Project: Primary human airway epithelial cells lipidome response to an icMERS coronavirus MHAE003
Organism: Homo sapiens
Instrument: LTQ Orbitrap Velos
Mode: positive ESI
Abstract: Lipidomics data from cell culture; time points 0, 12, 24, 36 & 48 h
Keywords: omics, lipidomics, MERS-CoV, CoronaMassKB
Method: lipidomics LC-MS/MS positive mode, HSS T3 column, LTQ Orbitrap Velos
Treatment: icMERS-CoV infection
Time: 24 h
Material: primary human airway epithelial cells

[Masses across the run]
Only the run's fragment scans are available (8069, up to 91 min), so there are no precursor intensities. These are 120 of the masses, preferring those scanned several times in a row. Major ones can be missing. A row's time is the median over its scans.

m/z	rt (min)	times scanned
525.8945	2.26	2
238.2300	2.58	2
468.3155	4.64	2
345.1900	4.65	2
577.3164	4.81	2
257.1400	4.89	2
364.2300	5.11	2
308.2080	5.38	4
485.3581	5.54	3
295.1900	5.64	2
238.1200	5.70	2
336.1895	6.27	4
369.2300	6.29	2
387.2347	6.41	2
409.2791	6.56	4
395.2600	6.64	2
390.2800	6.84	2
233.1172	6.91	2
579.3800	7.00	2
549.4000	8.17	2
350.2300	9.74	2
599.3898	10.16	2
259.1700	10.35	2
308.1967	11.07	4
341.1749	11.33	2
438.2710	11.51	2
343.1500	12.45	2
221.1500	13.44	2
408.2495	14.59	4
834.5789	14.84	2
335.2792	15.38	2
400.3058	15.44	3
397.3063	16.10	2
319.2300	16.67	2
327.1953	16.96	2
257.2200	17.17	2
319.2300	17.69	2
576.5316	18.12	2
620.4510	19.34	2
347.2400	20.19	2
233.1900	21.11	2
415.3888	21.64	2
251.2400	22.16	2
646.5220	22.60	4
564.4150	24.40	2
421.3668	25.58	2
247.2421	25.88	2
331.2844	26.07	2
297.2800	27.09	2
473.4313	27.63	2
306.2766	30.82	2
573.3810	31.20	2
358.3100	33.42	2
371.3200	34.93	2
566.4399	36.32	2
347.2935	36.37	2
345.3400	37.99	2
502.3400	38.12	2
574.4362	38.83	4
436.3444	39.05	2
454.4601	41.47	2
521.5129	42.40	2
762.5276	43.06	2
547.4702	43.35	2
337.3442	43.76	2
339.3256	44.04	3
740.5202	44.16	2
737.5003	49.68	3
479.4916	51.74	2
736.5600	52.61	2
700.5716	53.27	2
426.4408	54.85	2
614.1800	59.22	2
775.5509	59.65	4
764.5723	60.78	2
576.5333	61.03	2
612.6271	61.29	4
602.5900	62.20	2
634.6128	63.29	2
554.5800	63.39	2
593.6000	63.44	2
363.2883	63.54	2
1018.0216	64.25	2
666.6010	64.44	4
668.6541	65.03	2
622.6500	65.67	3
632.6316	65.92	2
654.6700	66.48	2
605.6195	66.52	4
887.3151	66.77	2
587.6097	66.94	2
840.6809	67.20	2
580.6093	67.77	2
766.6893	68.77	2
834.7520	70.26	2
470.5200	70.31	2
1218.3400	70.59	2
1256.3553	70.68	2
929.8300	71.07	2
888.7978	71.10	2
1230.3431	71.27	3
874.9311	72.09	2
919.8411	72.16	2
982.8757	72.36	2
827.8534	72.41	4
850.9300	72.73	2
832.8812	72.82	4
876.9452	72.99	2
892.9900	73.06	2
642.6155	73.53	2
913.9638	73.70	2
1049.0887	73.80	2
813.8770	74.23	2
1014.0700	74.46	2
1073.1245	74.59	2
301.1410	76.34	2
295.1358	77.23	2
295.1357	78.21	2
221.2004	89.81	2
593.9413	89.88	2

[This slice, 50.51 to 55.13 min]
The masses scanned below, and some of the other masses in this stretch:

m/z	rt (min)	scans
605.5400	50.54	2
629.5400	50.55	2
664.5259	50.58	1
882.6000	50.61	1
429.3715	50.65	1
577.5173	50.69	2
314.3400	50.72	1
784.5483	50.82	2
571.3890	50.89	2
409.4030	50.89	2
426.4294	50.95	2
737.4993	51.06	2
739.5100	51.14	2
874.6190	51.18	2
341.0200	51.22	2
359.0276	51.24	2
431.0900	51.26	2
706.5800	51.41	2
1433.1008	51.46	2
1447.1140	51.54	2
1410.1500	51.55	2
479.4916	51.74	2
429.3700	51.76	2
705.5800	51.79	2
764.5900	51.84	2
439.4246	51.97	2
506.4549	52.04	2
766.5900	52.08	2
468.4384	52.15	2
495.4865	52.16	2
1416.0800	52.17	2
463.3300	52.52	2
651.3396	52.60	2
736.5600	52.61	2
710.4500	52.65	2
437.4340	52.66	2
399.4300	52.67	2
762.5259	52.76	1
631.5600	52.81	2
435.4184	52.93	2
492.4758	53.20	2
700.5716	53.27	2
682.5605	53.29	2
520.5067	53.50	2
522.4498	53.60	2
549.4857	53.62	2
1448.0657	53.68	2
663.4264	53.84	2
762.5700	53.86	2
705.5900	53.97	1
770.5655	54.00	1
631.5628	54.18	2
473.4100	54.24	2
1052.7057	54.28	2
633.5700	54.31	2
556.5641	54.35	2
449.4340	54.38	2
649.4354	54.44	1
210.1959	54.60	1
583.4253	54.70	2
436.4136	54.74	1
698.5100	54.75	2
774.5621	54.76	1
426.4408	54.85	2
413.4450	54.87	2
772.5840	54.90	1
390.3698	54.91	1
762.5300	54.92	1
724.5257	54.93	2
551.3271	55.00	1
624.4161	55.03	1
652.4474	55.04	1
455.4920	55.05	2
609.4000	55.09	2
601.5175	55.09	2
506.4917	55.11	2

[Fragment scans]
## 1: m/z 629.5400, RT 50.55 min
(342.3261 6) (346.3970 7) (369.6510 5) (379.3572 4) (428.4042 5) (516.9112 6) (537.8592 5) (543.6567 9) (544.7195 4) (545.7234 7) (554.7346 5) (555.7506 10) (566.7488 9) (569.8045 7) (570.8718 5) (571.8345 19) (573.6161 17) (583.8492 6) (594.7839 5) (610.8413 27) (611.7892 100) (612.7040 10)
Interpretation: Tentative composition C41H71O4+. What was isolated is the M+2 isotope of that ion.

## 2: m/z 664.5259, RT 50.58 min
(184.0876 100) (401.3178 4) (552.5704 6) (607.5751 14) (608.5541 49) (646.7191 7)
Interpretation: Likely the lipid PC O-28:0 (C36H74NO7P, [M+H]+). A better scan would help confirm this.
Annotated peaks:
401.3178 C23H46O3P+

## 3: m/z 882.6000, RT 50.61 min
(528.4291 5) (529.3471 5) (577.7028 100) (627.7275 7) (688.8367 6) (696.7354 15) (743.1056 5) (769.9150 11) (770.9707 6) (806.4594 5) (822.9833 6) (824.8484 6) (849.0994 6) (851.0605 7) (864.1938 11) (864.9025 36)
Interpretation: Tentative composition C52H85NO8P+. Some main peaks are unassigned, so the spectrum may be mixed.

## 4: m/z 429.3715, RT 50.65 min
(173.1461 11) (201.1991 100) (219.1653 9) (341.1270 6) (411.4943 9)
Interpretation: Tentative composition C29H49O2+. A better scan would help confirm this.

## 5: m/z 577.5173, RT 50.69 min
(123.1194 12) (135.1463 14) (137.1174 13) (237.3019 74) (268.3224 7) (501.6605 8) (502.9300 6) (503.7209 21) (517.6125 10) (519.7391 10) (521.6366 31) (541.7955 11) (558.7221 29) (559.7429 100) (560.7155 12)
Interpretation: Composition C37H69O4+; not identified further. A better scan would help confirm this.

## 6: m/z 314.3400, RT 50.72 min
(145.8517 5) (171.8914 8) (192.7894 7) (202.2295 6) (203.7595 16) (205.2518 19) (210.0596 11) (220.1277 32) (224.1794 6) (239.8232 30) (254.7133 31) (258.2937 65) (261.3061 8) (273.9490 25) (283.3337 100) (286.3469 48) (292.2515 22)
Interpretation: Tentative composition C20H44NO+. A better scan would help confirm this.

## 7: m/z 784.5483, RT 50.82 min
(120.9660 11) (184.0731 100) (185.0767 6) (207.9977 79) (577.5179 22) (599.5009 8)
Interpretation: C43H79NO9P+; most likely C43H78NO9P as [M+H]+. No structure assigned. Class: Glycerophospholipids.
Annotated peaks:
184.0731 C5H15NO4P+
577.5179 C37H69O4+
599.5009 C39H67O4+

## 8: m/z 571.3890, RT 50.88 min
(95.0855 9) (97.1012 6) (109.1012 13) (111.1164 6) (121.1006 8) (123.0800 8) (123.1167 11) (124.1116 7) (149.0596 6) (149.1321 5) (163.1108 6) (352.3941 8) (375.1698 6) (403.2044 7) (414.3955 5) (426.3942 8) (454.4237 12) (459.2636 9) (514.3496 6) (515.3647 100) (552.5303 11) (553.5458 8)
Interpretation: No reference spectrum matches. Formula: undetermined. Low-mass fragments fit 149.1321 C11H17+, 124.1116 C8H14N+, 123.1167 C9H15+, 121.1006 C9H13+, 111.1164 C8H15+, 109.1012 C8H13+, 97.1012 C7H13+, 95.0855 C7H11+.

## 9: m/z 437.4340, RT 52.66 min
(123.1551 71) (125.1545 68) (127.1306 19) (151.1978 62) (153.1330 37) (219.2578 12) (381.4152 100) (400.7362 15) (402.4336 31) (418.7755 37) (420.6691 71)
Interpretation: Composition C29H57O2+; not identified further. A better scan would help confirm this. Some main peaks are unassigned, so the spectrum may be mixed.

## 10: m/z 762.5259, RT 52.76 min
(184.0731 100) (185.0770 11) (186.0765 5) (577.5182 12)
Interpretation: C40H77NO10P+; most likely C40H76NO10P as [M+H]+. No structure assigned. Class: Glycerophospholipids.
Annotated peaks:
184.0731 C5H15NO4P+
577.5182 C37H69O4+

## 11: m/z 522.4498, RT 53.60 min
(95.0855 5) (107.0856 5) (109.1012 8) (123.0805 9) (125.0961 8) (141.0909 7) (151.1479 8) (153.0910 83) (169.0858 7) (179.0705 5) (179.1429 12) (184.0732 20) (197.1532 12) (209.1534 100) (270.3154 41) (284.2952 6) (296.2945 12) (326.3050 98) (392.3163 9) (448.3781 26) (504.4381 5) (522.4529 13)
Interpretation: C32H60NO4+; most likely C32H59NO4 as [M+H]+. No structure assigned.
Annotated peaks:
95.0855 C7H11+
107.0856 C8H11+
109.1012 C8H13+
123.0805 C8H11O+
125.0961 C8H13O+
141.0909 C8H13O2+
151.1479 C11H19+
153.0910 C9H13O2+
169.0858 C9H13O3+
179.0705 C10H11O3+
179.1429 C12H19O+
197.1532 C12H21O2+
209.1534 C13H21O2+
270.3154 C18H40N+
284.2952 C18H38NO+
296.2945 C19H38NO+
326.3050 C20H40NO2+
392.3163 C24H42NO3+
448.3781 C28H50NO3+ (loss of C4H10O)
504.4381 C32H58NO3+ (loss of H2O)
522.4529 C32H60NO4+ precursor

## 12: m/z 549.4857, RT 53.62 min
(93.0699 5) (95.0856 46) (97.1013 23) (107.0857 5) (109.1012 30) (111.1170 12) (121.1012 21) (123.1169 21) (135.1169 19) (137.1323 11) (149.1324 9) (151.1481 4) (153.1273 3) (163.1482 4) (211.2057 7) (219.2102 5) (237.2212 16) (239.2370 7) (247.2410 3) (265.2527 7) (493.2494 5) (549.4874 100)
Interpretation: C35H65O4+; most likely C35H66O5 as [M+H-H2O]+. No structure assigned. Class: Glycerolipids.
Annotated peaks:
93.0699 C7H9+
95.0856 C7H11+
97.1013 C7H13+
107.0857 C8H11+
109.1012 C8H13+
111.1170 C8H15+
121.1012 C9H13+
123.1169 C9H15+
135.1169 C10H15+
137.1323 C10H17+
149.1324 C11H17+
151.1481 C11H19+
153.1273 C10H17O+
163.1482 C12H19+
211.2057 C14H27O+
219.2102 C16H27+
237.2212 C16H29O+
239.2370 C16H31O+
247.2410 C18H31+
265.2527 C18H33O+
549.4874 C35H65O4+ precursor

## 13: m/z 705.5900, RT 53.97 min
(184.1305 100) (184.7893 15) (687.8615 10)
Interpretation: Tentative composition C39H82N2O6P+. A better scan would help confirm this. Some main peaks are unassigned, so the spectrum may be mixed.

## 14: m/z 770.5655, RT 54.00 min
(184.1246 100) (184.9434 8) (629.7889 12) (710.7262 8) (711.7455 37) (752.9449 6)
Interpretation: Tentative composition C43H81NO8P+.

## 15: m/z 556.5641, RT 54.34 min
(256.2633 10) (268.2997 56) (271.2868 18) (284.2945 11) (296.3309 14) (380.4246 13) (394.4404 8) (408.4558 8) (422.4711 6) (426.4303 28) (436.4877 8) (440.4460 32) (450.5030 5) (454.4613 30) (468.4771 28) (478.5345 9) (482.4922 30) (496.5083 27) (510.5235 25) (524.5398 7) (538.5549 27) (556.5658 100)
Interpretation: C35H74NO3+; most likely C35H73NO3 as [M+H]+. No structure assigned.
Annotated peaks:
256.2633 C16H34NO+
268.2997 C18H38N+
284.2945 C18H38NO+
296.3309 C20H42N+
380.4246 C26H54N+
394.4404 C27H56N+
408.4558 C28H58N+
422.4711 C29H60N+
426.4303 C27H56NO2+
436.4877 C30H62N+
440.4460 C28H58NO2+
450.5030 C31H64N+
454.4613 C29H60NO2+
468.4771 C30H62NO2+ (loss of C5H12O)
478.5345 C33H68N+ (loss of C2H6O3)
482.4922 C31H64NO2+ (loss of C4H10O)
496.5083 C32H66NO2+ (loss of C3H8O)
510.5235 C33H68NO2+ (loss of C2H6O)
524.5398 C34H70NO2+ (loss of CH4O)
538.5549 C35H72NO2+ (loss of H2O)
556.5658 C35H74NO3+ precursor

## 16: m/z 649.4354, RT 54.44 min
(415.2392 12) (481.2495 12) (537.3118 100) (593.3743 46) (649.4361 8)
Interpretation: C41H62O4P+; most likely C41H61O4P as [M+H]+. No structure assigned. Class: Benzene and substituted derivatives.
Annotated peaks:
415.2392 C25H36O3P+
481.2495 C29H38O4P+
537.3118 C33H46O4P+
593.3743 C37H54O4P+ (loss of C4H8)
649.4361 C41H62O4P+ precursor

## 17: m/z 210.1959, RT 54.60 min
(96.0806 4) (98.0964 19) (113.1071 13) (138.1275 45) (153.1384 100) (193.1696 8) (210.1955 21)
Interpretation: C12H24N3+; most likely C12H23N3 as [M+H]+. No structure assigned.
Annotated peaks:
96.0806 C6H10N+
98.0964 C6H12N+
113.1071 C6H13N2+ (loss of C6H11N)
138.1275 C9H16N+ (loss of C3H8N2)
153.1384 C9H17N2+ (loss of C3H7N)
193.1696 C12H21N2+ (loss of NH3)
210.1955 C12H24N3+ precursor

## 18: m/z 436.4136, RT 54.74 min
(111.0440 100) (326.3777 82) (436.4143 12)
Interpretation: C28H54NO2+; most likely C28H53NO2 as [M+H]+. No structure assigned.
Candidates for C28H53NO2 [M+H]+, with the chance of each:
CCCCCCCCCCCCCCCCCCCCCCNCc1ccc(CO)o1 (in silico), p=0.23
other, p=0.77
Annotated peaks:
111.0440 C6H7O2+
326.3777 C22H48N+
436.4143 C28H54NO2+ precursor

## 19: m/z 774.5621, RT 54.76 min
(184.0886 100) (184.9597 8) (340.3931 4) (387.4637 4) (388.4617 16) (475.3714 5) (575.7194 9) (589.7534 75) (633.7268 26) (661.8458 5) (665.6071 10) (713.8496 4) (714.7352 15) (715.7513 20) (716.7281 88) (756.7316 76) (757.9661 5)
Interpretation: Likely the lipid PS 36:0 (C42H82NO10P, [M+H-H2O]+). Some main peaks are unassigned, so the spectrum may be mixed.

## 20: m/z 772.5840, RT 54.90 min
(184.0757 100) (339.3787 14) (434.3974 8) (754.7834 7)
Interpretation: C43H83NO8P+; most likely C43H82NO8P as [M+H]+. No structure assigned. Class: Glycerophospholipids.
Annotated peaks:
184.0757 C12H10NO+
434.3974 C28H52NO2+

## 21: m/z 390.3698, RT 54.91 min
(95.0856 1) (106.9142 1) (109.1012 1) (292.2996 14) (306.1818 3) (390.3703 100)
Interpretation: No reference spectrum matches. Candidate ion formulas, none certain: C26H48NO+, score 0.24.

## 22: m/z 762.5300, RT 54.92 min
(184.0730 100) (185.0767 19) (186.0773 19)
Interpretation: C40H77NO10P+; most likely C40H76NO10P as [M+H]+. No structure assigned. Class: Glycerophospholipids.
Annotated peaks:
184.0730 C5H15NO4P+

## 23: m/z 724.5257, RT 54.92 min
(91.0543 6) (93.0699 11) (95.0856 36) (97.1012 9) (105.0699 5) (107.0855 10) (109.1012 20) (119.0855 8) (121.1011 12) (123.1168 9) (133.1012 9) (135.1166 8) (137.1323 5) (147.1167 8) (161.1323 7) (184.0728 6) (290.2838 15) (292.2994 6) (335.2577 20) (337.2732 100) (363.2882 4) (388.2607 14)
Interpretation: Tentatively the lipid PE O-36:5 (C41H74NO7P, [M+H]+).
Annotated peaks:
91.0543 C7H7+
93.0699 C7H9+
95.0856 C7H11+
97.1012 C7H13+
105.0699 C8H9+
107.0855 C8H11+
109.1012 C8H13+
119.0855 C9H11+
121.1011 C9H13+
123.1168 C9H15+
133.1012 C10H13+
135.1166 C10H15+
137.1323 C10H17+
147.1167 C11H15+
161.1323 C12H17+
184.0728 C5H15NO4P+
290.2838 C20H36N+
292.2994 C20H38N+
335.2577 C21H35O3+
337.2732 C21H37O3+
363.2882 C23H39O3+

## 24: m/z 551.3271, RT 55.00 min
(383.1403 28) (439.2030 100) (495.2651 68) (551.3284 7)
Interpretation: Tentatively bis(2,4-ditert-butylphenyl) phenyl phosphate, CC(C)(C)c1ccc(OP(=O)(Oc2ccccc2)Oc2ccc(C(C)(C)C)cc2C(C)(C)C)c(C(C)(C)C)c1 or a related isomer (C34H47O4P, [M+H]+). Class: Organic phosphoric acids and derivatives.
Candidates for C34H47O4P [M+H]+, with the chance of each:
bis(2,4-ditert-butylphenyl) phenyl phosphate, CC(C)(C)c1ccc(OP(=O)(Oc2ccccc2)Oc2ccc(C(C)(C)C)cc2C(C)(C)C)c(C(C)(C)C)c1, p=0.34
other, p=0.66
Annotated peaks:
383.1403 C22H24O4P+
439.2030 C26H32O4P+
495.2651 C30H40O4P+ (loss of C4H8)
551.3284 C34H48O4P+ precursor

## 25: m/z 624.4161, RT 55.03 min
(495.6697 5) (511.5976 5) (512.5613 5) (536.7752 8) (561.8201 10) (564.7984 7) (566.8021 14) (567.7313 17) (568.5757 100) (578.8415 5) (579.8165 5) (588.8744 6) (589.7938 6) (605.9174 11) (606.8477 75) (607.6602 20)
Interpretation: Tentative composition C38H59NO4P+. This ion alone may not settle the call.

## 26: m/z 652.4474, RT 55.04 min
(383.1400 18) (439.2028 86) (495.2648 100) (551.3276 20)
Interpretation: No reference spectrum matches. Candidate ion formulas, none certain: C40H63NO4P+, score 0.09.

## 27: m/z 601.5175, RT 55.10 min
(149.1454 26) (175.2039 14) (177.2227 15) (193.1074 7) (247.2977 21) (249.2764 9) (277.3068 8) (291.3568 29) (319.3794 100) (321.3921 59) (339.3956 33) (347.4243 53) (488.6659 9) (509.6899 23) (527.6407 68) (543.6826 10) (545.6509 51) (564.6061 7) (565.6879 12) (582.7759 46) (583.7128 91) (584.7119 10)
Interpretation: Tentative composition C39H69O4+. A better scan would help confirm this.

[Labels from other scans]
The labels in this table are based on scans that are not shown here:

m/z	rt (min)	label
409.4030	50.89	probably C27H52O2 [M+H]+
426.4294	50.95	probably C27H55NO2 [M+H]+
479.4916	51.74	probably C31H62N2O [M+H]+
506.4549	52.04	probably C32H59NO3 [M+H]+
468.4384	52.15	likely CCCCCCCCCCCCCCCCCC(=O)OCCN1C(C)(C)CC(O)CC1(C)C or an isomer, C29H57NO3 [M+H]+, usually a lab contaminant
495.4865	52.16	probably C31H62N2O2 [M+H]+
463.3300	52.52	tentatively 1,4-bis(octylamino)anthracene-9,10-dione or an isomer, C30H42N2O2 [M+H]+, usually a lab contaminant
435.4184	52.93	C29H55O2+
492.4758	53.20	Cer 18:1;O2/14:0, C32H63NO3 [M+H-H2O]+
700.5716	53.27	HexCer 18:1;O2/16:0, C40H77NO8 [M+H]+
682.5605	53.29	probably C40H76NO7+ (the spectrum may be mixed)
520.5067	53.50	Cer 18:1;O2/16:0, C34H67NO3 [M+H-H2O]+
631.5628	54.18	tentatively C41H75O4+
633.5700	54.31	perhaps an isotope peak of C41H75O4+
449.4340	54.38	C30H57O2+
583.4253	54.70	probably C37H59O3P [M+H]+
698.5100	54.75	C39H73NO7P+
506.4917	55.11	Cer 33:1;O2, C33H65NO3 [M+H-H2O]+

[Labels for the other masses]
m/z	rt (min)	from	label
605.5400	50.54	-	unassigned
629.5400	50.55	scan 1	perhaps an isotope peak of C41H71O4+
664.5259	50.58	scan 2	likely PC O-28:0, C36H74NO7P [M+H]+
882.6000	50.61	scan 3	tentatively C52H85NO8P+ (the spectrum may be mixed)
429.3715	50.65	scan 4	tentatively C29H49O2+
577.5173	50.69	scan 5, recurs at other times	probably C37H69O4+ (perhaps background, or a peak's tail)
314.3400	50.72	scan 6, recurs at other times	tentatively C20H44NO+ (perhaps background, or a peak's tail)
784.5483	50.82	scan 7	probably C43H78NO9P [M+H]+
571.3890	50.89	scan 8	unassigned
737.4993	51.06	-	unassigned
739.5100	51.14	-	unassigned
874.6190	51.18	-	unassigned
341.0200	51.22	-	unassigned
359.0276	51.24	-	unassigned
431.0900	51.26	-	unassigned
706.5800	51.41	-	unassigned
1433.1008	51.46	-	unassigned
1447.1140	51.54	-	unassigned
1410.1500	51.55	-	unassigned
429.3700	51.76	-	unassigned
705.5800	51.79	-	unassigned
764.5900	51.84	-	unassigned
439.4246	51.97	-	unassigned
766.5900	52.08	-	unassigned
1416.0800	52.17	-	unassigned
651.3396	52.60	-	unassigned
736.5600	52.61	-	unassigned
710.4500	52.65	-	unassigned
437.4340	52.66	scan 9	probably C29H57O2+ (the spectrum may be mixed)
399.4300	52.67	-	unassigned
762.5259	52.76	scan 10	probably C40H76NO10P [M+H]+
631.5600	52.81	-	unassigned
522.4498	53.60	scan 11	probably C32H59NO4 [M+H]+
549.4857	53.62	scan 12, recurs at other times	probably C35H66O5 [M+H-H2O]+ (perhaps background, or a peak's tail)
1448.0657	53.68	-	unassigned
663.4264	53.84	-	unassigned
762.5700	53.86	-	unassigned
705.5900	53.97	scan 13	tentatively C39H82N2O6P+ (the spectrum may be mixed)
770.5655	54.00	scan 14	tentatively C43H81NO8P+
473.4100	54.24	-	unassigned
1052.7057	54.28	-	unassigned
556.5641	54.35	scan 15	probably C35H73NO3 [M+H]+
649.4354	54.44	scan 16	probably C41H61O4P [M+H]+
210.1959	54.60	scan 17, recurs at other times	probably C12H23N3 [M+H]+ (perhaps background, or a peak's tail)
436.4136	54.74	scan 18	probably C28H53NO2 [M+H]+
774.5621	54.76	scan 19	likely PS 36:0, C42H82NO10P [M+H-H2O]+ (the spectrum may be mixed)
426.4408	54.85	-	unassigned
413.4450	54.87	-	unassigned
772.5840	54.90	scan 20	probably C43H82NO8P [M+H]+
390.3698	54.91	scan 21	unassigned
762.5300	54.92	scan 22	probably C40H76NO10P [M+H]+
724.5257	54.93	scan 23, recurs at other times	tentatively PE O-36:5, C41H74NO7P [M+H]+ (perhaps background, or a peak's tail)
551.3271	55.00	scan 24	tentatively bis(2,4-ditert-butylphenyl) phenyl phosphate or an isomer, C34H47O4P [M+H]+, usually a lab contaminant
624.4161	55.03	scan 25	tentatively C38H59NO4P+
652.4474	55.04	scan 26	unassigned
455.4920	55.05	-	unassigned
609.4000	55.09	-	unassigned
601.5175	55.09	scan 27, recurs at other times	tentatively C39H69O4+ (perhaps background, or a peak's tail)